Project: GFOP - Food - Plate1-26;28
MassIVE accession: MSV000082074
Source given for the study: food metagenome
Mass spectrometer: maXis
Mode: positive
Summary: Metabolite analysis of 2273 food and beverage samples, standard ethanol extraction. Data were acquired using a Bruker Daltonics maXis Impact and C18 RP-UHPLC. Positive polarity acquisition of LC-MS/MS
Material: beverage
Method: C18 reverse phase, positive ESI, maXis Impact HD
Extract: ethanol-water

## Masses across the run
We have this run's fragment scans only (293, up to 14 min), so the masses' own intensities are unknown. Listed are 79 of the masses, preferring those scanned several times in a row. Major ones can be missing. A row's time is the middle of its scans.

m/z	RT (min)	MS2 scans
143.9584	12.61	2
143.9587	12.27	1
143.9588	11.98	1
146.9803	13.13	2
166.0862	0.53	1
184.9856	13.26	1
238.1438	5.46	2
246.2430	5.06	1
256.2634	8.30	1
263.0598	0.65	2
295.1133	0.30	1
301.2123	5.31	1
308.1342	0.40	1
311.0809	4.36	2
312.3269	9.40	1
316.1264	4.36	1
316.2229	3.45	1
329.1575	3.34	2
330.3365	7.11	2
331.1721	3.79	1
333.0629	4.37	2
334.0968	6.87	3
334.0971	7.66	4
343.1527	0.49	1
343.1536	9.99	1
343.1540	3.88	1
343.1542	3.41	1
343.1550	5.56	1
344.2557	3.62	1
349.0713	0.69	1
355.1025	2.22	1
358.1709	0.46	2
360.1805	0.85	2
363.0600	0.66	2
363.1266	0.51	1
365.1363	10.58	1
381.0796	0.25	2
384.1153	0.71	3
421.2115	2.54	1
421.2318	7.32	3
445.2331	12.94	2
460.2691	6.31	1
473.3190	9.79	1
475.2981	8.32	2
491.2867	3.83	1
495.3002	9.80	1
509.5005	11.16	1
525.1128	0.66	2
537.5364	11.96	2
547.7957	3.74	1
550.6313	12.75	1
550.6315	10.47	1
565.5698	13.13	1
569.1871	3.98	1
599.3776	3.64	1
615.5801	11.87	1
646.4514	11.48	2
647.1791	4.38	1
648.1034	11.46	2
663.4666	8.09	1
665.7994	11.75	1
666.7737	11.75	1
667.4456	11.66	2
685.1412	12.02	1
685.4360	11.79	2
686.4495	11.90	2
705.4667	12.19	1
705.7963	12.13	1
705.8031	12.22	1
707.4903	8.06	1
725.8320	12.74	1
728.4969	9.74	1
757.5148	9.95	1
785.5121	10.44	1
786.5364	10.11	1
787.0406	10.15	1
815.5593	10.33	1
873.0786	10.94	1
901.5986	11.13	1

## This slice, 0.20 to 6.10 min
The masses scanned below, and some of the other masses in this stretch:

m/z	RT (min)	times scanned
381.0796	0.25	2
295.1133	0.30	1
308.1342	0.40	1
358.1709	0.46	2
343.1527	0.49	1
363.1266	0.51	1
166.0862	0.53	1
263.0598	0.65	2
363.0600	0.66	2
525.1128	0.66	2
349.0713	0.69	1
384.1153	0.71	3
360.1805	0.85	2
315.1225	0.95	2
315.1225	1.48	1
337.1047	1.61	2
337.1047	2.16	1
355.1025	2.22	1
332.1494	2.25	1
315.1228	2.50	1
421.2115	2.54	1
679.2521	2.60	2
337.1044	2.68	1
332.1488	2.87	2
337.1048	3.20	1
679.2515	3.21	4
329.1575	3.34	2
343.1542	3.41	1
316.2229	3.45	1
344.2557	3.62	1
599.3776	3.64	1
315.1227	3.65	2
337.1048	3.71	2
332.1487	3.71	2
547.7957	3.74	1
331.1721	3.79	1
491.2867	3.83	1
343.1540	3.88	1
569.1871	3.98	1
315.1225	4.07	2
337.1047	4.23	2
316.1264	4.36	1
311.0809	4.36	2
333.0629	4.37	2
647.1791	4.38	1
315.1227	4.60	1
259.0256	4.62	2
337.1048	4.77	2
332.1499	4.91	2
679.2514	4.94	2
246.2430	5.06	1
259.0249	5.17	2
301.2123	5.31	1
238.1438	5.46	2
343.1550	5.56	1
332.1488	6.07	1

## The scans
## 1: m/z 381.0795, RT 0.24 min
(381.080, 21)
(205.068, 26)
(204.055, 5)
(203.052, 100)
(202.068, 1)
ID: Ion formula probably C15H18NaO10+. This scan alone may not settle the call.
Fragment ions: 381.080 C15H18NaO10+ precursor; 203.052 C6H12NaO6+

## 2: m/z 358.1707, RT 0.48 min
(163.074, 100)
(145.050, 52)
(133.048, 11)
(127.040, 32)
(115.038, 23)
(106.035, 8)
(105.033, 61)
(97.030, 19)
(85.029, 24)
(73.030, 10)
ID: Small ions: 127.040 C6H7O3+, 85.029 C4H5O2+. No formula scored well. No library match.

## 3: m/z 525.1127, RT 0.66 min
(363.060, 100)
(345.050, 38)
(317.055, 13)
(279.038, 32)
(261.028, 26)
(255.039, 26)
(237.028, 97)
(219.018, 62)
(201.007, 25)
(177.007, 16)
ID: Mass differences fit C6H10O5 to 363.060, C6H12O6 to 345.050, C12H20O10 to 201.007. No formula scored well. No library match.

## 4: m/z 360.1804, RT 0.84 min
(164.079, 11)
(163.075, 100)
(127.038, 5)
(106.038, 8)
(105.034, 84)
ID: [M+NH4]+ of C20H22O5; best candidate, uncertain: Di(propylene glycol) dibenzoate, CC(COCC(C)OC(=O)c1ccccc1)OC(=O)c1ccccc1.
Fragment ions: 163.075 C10H11O2+; 105.034 C7H5O+
Ranked candidates for C20H22O5 [M+NH4]+: 63% Di(propylene glycol) dibenzoate, CC(COCC(C)OC(=O)c1ccccc1)OC(=O)c1ccccc1; 14% 2-(2-benzoyloxypropoxy)propyl benzoate, CC(COC(=O)c1ccccc1)OCC(C)OC(=O)c1ccccc1; 6% 2-(1-benzoyloxypropan-2-yloxy)propyl benzoate, CC(COC(=O)c1ccccc1)OC(C)COC(=O)c1ccccc1; 4% 3-(3-benzoyloxypropoxy)propyl benzoate, O=C(OCCCOCCCOC(=O)c1ccccc1)c1ccccc1; 13% not listed

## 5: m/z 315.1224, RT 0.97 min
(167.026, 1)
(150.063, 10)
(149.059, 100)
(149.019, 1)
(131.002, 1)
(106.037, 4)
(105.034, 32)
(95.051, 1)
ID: Likely Diethylene glycol dibenzoate, O=C(OCCOCCOC(=O)c1ccccc1)c1ccccc1 or a close isomer (C18H18O5, [M+H]+).
Fragment ions: 149.059 C9H9O2+; 105.034 C7H5O+
Ranked candidates for C18H18O5 [M+H]+: 42% Diethylene glycol dibenzoate, O=C(OCCOCCOC(=O)c1ccccc1)c1ccccc1; 58% not listed

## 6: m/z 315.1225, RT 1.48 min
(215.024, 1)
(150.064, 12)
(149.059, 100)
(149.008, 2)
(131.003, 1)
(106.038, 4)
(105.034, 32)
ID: Likely Diethylene glycol dibenzoate, O=C(OCCOCCOC(=O)c1ccccc1)c1ccccc1 or a close isomer (C18H18O5, [M+H]+).
Fragment ions: 149.059 C9H9O2+; 105.034 C7H5O+
Ranked candidates for C18H18O5 [M+H]+: 42% Diethylene glycol dibenzoate, O=C(OCCOCCOC(=O)c1ccccc1)c1ccccc1; 58% not listed

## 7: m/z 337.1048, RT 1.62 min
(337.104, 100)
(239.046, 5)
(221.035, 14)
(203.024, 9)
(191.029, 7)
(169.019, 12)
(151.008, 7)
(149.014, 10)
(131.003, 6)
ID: Ion formula probably C18H18NaO5+. This ion alone may not settle the call.

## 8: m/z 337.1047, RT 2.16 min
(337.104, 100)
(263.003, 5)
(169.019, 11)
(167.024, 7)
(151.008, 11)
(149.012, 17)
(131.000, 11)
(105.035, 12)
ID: Ion formula C18H18NaO5+; adduct and structure open. This ion alone may not settle the call.

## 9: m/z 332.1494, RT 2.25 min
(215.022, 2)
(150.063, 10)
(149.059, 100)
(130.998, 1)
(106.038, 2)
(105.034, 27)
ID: Likely Diethylene glycol dibenzoate, O=C(OCCOCCOC(=O)c1ccccc1)c1ccccc1 or a close isomer (C18H18O5, [M+NH4]+).
Fragment ions: 149.059 C9H9O2+; 105.034 C7H5O+
Ranked candidates for C18H18O5 [M+NH4]+: 49% Diethylene glycol dibenzoate, O=C(OCCOCCOC(=O)c1ccccc1)c1ccccc1; 51% not listed

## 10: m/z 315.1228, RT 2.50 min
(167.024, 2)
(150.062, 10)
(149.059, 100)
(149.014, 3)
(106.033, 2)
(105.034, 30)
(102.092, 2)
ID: Likely Diethylene glycol dibenzoate, O=C(OCCOCCOC(=O)c1ccccc1)c1ccccc1 or a close isomer (C18H18O5, [M+H]+).
Fragment ions: 149.059 C9H9O2+; 105.034 C7H5O+
Ranked candidates for C18H18O5 [M+H]+: 42% Diethylene glycol dibenzoate, O=C(OCCOCCOC(=O)c1ccccc1)c1ccccc1; 58% not listed

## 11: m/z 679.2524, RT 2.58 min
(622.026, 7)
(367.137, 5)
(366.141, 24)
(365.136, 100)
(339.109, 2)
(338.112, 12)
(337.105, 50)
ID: Tentative formulas, best first: C40H39O10+ 0.13. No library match.

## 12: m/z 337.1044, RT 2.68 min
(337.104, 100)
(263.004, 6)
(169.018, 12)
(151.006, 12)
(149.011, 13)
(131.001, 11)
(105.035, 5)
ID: Ion formula C18H18NaO5+; adduct and structure open. This ion alone may not settle the call.

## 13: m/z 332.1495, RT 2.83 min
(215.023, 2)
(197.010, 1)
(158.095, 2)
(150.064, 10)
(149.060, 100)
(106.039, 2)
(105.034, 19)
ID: Likely Diethylene glycol dibenzoate, O=C(OCCOCCOC(=O)c1ccccc1)c1ccccc1 or a close isomer (C18H18O5, [M+NH4]+). Class: Benzene and substituted derivatives.
Fragment ions: 149.060 C9H9O2+; 105.034 C7H5O+
Ranked candidates for C18H18O5 [M+NH4]+: 49% Diethylene glycol dibenzoate, O=C(OCCOCCOC(=O)c1ccccc1)c1ccccc1; 51% not listed

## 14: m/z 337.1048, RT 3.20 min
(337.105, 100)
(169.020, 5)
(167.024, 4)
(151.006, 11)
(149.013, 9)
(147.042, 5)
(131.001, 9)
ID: Ion formula C18H18NaO5+; adduct and structure open. This ion alone may not settle the call.

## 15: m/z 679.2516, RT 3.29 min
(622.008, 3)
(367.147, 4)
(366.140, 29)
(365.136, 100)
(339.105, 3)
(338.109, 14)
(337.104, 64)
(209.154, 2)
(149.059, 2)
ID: Tentative formulas, best first: C33H44O13P+ 0.18. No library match.

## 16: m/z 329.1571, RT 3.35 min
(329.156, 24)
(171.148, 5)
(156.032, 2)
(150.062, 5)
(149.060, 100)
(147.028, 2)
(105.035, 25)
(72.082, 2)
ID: No formula scored well. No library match.

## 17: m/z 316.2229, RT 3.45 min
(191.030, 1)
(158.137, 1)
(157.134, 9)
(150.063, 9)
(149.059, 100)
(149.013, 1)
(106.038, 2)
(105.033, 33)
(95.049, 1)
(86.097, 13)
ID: Likely formula C15H29N3O4 ([M+H]+, ion C15H30N3O4+). This scan alone may not settle the call.
Fragment ions: 157.134 C8H17N2O+; 149.059 C9H9O2+; 105.033 C7H5O+; 86.097 C5H12N+
Ranked candidates for C15H29N3O4 [M+H]+: 6% Ala-Ile-Ile, CCC(C)C(NC(=O)C(NC(=O)C(C)N)C(C)CC)C(=O)O; 5% Ala-Ile-Leu, CCC(C)C(NC(=O)C(C)N)C(=O)NC(CC(C)C)C(=O)O; 4% Ala-Leu-Ile, CCC(C)C(NC(=O)C(CC(C)C)NC(=O)C(C)N)C(=O)O; 3% Ala-Leu-Leu, CC(C)CC(NC(=O)C(CC(C)C)NC(=O)C(C)N)C(=O)O; 82% not listed

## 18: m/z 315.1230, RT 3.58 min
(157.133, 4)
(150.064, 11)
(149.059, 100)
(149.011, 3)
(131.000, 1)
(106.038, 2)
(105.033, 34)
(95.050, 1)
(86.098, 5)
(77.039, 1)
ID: Likely Diethylene glycol dibenzoate, O=C(OCCOCCOC(=O)c1ccccc1)c1ccccc1 or a close isomer (C18H18O5, [M+H]+).
Fragment ions: 149.059 C9H9O2+; 105.033 C7H5O+
Ranked candidates for C18H18O5 [M+H]+: 42% Diethylene glycol dibenzoate, O=C(OCCOCCOC(=O)c1ccccc1)c1ccccc1; 58% not listed

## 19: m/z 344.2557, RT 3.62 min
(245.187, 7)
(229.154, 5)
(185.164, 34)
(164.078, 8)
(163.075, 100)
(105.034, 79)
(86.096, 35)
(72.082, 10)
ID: Ion formula probably C17H34N3O4+. This scan alone may not settle the call.
Fragment ions: 245.187 C12H25N2O3+ (loss of C5H9NO); 229.154 C11H21N2O3+; 185.164 C10H21N2O+; 163.075 C10H11O2+; 105.034 C7H5O+; 86.096 C5H12N+; 72.082 C4H10N+

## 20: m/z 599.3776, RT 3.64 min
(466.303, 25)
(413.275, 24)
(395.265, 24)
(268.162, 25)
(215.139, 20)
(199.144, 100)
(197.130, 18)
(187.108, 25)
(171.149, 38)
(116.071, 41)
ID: Small ions: 116.071 C5H10NO2+. No formula scored well. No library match.

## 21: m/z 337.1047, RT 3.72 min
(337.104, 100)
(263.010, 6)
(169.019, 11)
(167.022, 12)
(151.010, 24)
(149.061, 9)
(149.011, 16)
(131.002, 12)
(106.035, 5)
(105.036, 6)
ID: Ion formula probably C18H18NaO5+. This ion alone may not settle the call.

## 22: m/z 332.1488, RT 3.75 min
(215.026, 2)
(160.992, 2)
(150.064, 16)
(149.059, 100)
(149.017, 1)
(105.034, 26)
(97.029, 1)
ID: Likely Diethylene glycol dibenzoate, O=C(OCCOCCOC(=O)c1ccccc1)c1ccccc1 or a close isomer (C18H18O5, [M+NH4]+).
Fragment ions: 149.059 C9H9O2+; 105.034 C7H5O+
Ranked candidates for C18H18O5 [M+NH4]+: 49% Diethylene glycol dibenzoate, O=C(OCCOCCOC(=O)c1ccccc1)c1ccccc1; 51% not listed

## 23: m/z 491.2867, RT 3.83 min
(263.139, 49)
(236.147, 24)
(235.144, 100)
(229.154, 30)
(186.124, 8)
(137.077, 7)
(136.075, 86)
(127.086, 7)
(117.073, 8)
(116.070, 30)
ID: Small ions: 116.070 C5H10NO2+. No formula scored well. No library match.

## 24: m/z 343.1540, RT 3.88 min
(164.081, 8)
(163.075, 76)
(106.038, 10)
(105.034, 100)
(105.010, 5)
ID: [M+H]+ of C20H22O5; best candidate, uncertain: Di(propylene glycol) dibenzoate, CC(COCC(C)OC(=O)c1ccccc1)OC(=O)c1ccccc1.
Fragment ions: 163.075 C10H11O2+; 105.034 C7H5O+
Ranked candidates for C20H22O5 [M+H]+: 51% Di(propylene glycol) dibenzoate, CC(COCC(C)OC(=O)c1ccccc1)OC(=O)c1ccccc1; 11% 2-(2-benzoyloxypropoxy)propyl benzoate, CC(COC(=O)c1ccccc1)OCC(C)OC(=O)c1ccccc1; 7% 3-(3-benzoyloxypropoxy)propyl benzoate, O=C(OCCCOCCCOC(=O)c1ccccc1)c1ccccc1; 6% 2-(1-benzoyloxypropan-2-yloxy)propyl benzoate, CC(COC(=O)c1ccccc1)OC(C)COC(=O)c1ccccc1; 25% not listed

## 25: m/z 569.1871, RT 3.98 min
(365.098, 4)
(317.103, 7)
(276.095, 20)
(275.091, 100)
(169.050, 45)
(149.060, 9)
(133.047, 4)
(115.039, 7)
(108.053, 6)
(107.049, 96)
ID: Likely formula C26H32O14 ([M+H]+, ion C26H33O14+).
Fragment ions: 317.103 C17H17O6+; 275.091 C15H15O5+; 169.050 C8H9O4+; 149.060 C9H9O2+; 115.039 C5H7O3+; 107.049 C7H7O+

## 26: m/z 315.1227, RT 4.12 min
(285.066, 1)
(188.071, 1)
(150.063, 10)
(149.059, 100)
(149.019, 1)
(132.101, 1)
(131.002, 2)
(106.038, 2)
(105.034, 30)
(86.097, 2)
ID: Likely Diethylene glycol dibenzoate, O=C(OCCOCCOC(=O)c1ccccc1)c1ccccc1 or a close isomer (C18H18O5, [M+H]+).
Fragment ions: 149.059 C9H9O2+; 105.034 C7H5O+
Ranked candidates for C18H18O5 [M+H]+: 42% Diethylene glycol dibenzoate, O=C(OCCOCCOC(=O)c1ccccc1)c1ccccc1; 58% not listed

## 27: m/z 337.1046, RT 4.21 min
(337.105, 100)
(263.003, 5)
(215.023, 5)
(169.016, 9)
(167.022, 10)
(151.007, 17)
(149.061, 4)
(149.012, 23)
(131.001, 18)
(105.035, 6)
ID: Ion formula C18H18NaO5+; adduct and structure open. This ion alone may not settle the call.

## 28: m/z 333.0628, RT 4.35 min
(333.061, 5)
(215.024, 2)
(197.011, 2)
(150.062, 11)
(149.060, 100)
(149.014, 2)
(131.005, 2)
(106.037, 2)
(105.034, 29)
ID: [M+Na]+ of C12H14N4O4S, probably Sulfadimethoxine, COc1cc(NS(=O)(=O)c2ccc(N)cc2)nc(OC)n1. This ion alone may not settle the call.
Fragment ions: 333.061 C12H14N4NaO4S+ precursor; 149.060 C9H9O2+; 105.034 C7H5O+

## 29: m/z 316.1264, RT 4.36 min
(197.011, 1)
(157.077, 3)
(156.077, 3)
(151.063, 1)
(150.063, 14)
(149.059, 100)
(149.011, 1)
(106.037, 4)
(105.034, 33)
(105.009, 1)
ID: [M+H]+ of C18H18O5, probably Diethylene glycol dibenzoate, O=C(OCCOCCOC(=O)c1ccccc1)c1ccccc1. The selected precursor is its M+1 isotope peak.

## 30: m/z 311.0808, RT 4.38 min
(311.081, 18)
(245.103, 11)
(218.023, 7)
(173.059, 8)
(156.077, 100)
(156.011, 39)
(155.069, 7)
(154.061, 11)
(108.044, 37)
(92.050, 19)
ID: Comes out with scan 28, and the two masses fit one molecule, C12H14N4O4S, as [M+Na]+ there and [M+H]+ here. [M+H]+ of C12H14N4O4S, probably Sulfadimethoxine, COc1cc(NS(=O)(=O)c2ccc(N)cc2)nc(OC)n1.
Fragment ions: 311.081 C12H15N4O4S+ precursor; 245.103 C12H13N4O2+ (loss of H2O2S); 218.023 C6H8N3O4S+ (piece *S(=O)(=O)Nc1cc(OC)nc(OC)n1); 156.077 C6H10N3O2+ (piece *Nc1cc(OC)nc(OC)n1); 156.011 C6H6NO2S+ (piece *S(=O)(=O)c1ccc(N)cc1); 154.061 C6H8N3O2+ (piece *Nc1cc(OC)nc(OC)n1); 108.044 C6H6NO+; 92.050 C6H6N+ (piece *c1ccc(N)cc1)
Ranked candidates for C12H14N4O4S [M+H]+: 79% Sulfadimethoxine, COc1cc(NS(=O)(=O)c2ccc(N)cc2)nc(OC)n1; 9% sulphamoprine, COc1cc(OC)nc(NS(=O)(=O)c2ccc(N)cc2)n1; 5% Sulfadoxine, COc1ncnc(NS(=O)(=O)c2ccc(N)cc2)c1OC; 7% not listed

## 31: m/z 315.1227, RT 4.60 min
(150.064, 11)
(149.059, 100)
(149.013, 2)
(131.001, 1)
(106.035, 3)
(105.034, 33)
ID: Likely Diethylene glycol dibenzoate, O=C(OCCOCCOC(=O)c1ccccc1)c1ccccc1 or a close isomer (C18H18O5, [M+H]+).
Fragment ions: 149.059 C9H9O2+; 105.034 C7H5O+
Ranked candidates for C18H18O5 [M+H]+: 42% Diethylene glycol dibenzoate, O=C(OCCOCCOC(=O)c1ccccc1)c1ccccc1; 58% not listed

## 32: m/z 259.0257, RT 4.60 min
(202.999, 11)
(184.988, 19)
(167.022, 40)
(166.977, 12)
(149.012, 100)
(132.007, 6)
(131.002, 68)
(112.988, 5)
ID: Likely metal adduct ion.

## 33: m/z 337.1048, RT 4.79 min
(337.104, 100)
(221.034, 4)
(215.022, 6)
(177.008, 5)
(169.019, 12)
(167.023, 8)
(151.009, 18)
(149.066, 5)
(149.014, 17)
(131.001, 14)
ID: Ion formula C18H18NaO5+; adduct and structure open. This ion alone may not settle the call.

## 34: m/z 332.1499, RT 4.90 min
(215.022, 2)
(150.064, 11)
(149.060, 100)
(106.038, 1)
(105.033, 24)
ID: [M+NH4]+ of C18H18O5; best candidate, uncertain: Diethylene glycol dibenzoate, O=C(OCCOCCOC(=O)c1ccccc1)c1ccccc1.
Fragment ions: 149.060 C9H9O2+; 105.033 C7H5O+
Ranked candidates for C18H18O5 [M+NH4]+: 51% Diethylene glycol dibenzoate, O=C(OCCOCCOC(=O)c1ccccc1)c1ccccc1; 49% not listed

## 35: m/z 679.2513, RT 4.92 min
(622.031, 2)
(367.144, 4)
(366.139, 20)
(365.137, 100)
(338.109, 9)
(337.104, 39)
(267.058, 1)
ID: Tentative formulas, best first: C33H44O13P+ 0.17. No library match.

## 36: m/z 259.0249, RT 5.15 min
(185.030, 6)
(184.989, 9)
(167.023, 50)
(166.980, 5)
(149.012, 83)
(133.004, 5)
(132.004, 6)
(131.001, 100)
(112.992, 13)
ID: Likely metal adduct ion.

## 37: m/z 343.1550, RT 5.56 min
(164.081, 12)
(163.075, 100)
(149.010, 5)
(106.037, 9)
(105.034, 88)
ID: Likely Di(propylene glycol) dibenzoate, CC(COCC(C)OC(=O)c1ccccc1)OC(=O)c1ccccc1 or a close isomer (C20H22O5, [M+H]+).
Fragment ions: 163.075 C10H11O2+; 105.034 C7H5O+
Ranked candidates for C20H22O5 [M+H]+: 31% Di(propylene glycol) dibenzoate, CC(COCC(C)OC(=O)c1ccccc1)OC(=O)c1ccccc1; 11% 2-(2-benzoyloxypropoxy)propyl benzoate, CC(COC(=O)c1ccccc1)OCC(C)OC(=O)c1ccccc1; 10% 3-(3-benzoyloxypropoxy)propyl benzoate, O=C(OCCCOCCCOC(=O)c1ccccc1)c1ccccc1; 9% 2-(1-benzoyloxypropan-2-yloxy)propyl benzoate, CC(COC(=O)c1ccccc1)OC(C)COC(=O)c1ccccc1; 39% not listed

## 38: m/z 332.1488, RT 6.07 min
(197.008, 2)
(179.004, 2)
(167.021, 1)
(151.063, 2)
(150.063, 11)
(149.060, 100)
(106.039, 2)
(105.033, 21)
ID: [M+NH4]+ of C18H18O5; best candidate, uncertain: Diethylene glycol dibenzoate, O=C(OCCOCCOC(=O)c1ccccc1)c1ccccc1. Class: Benzene and substituted derivatives.
Fragment ions: 149.060 C9H9O2+; 105.033 C7H5O+
Ranked candidates for C18H18O5 [M+NH4]+: 51% Diethylene glycol dibenzoate, O=C(OCCOCCOC(=O)c1ccccc1)c1ccccc1; 49% not listed

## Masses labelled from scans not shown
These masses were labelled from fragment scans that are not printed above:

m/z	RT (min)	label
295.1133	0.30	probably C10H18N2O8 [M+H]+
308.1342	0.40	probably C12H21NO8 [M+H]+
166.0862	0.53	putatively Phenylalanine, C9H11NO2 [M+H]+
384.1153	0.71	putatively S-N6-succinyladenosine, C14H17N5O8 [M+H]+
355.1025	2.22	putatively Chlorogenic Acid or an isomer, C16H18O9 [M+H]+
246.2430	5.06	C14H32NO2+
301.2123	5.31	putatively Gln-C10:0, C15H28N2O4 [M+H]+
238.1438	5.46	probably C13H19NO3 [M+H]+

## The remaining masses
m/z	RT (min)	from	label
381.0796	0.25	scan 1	tentatively C15H18NaO10+
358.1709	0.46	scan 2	unknown
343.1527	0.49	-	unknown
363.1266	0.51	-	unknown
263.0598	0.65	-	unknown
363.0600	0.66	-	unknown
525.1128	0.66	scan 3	unknown
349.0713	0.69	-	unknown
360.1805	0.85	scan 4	tentatively Di(propylene glycol) dibenzoate, C20H22O5 [M+NH4]+, usually a lab contaminant
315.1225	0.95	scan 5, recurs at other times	likely Diethylene glycol dibenzoate or an isomer, C18H18O5 [M+H]+, usually a lab contaminant (perhaps background, or a peak's tail)
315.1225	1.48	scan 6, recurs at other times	likely Diethylene glycol dibenzoate or an isomer, C18H18O5 [M+H]+, usually a lab contaminant (perhaps background, or a peak's tail)
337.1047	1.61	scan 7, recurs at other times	tentatively C18H18NaO5+ (perhaps background, or a peak's tail)
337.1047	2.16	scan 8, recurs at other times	probably C18H18NaO5+ (perhaps background, or a peak's tail)
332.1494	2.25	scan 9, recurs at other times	likely Diethylene glycol dibenzoate or an isomer, C18H18O5 [M+NH4]+, usually a lab contaminant (perhaps background, or a peak's tail)
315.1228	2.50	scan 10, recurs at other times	likely Diethylene glycol dibenzoate or an isomer, C18H18O5 [M+H]+, usually a lab contaminant (perhaps background, or a peak's tail)
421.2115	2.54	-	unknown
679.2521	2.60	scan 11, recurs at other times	unknown (perhaps background, or a peak's tail)
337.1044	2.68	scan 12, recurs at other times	probably C18H18NaO5+ (perhaps background, or a peak's tail)
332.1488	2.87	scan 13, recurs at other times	likely Diethylene glycol dibenzoate or an isomer, C18H18O5 [M+NH4]+, usually a lab contaminant (perhaps background, or a peak's tail)
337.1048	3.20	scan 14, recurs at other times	probably C18H18NaO5+ (perhaps background, or a peak's tail)
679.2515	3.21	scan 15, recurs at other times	unknown (perhaps background, or a peak's tail)
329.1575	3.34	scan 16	unknown
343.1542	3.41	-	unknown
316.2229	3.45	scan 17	probably C15H29N3O4 [M+H]+
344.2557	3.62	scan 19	tentatively C17H34N3O4+
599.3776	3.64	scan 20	unknown
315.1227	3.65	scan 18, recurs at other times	likely Diethylene glycol dibenzoate or an isomer, C18H18O5 [M+H]+, usually a lab contaminant (perhaps background, or a peak's tail)
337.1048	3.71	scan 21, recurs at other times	tentatively C18H18NaO5+ (perhaps background, or a peak's tail)
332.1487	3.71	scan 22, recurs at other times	likely Diethylene glycol dibenzoate or an isomer, C18H18O5 [M+NH4]+, usually a lab contaminant (perhaps background, or a peak's tail)
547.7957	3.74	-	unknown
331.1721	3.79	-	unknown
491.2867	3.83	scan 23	unknown
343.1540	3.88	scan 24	tentatively Di(propylene glycol) dibenzoate, C20H22O5 [M+H]+, usually a lab contaminant
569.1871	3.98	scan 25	probably C26H32O14 [M+H]+
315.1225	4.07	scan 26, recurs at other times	likely Diethylene glycol dibenzoate or an isomer, C18H18O5 [M+H]+, usually a lab contaminant (perhaps background, or a peak's tail)
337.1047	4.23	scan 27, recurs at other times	probably C18H18NaO5+ (perhaps background, or a peak's tail)
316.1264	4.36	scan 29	perhaps an isotope peak of C18H19O5+
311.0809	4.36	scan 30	likely Sulfadimethoxine, C12H14N4O4S [M+H]+, often an added standard
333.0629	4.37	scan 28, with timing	probably [M+Na]+ of the molecule that gives 311.0809 (likely Sulfadimethoxine), often an added standard
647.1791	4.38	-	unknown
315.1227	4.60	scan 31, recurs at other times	likely Diethylene glycol dibenzoate or an isomer, C18H18O5 [M+H]+, usually a lab contaminant (perhaps background, or a peak's tail)
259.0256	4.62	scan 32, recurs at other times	probably a metal adduct ion (perhaps background, or a peak's tail)
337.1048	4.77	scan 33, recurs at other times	probably C18H18NaO5+ (perhaps background, or a peak's tail)
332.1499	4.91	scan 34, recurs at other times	tentatively Diethylene glycol dibenzoate, C18H18O5 [M+NH4]+, usually a lab contaminant (perhaps background, or a peak's tail)
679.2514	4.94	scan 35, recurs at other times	unknown (perhaps background, or a peak's tail)
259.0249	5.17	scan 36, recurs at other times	probably a metal adduct ion (perhaps background, or a peak's tail)
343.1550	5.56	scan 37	likely Di(propylene glycol) dibenzoate or an isomer, C20H22O5 [M+H]+, usually a lab contaminant
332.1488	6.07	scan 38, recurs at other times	tentatively Diethylene glycol dibenzoate, C18H18O5 [M+NH4]+, usually a lab contaminant (perhaps background, or a peak's tail)

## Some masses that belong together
- At 4.36 min, 2 masses probably come from one molecule, likely Sulfadimethoxine (C12H14N4O4S), often an added standard: 311.0809 [M+H]+ and 333.0629 [M+Na]+.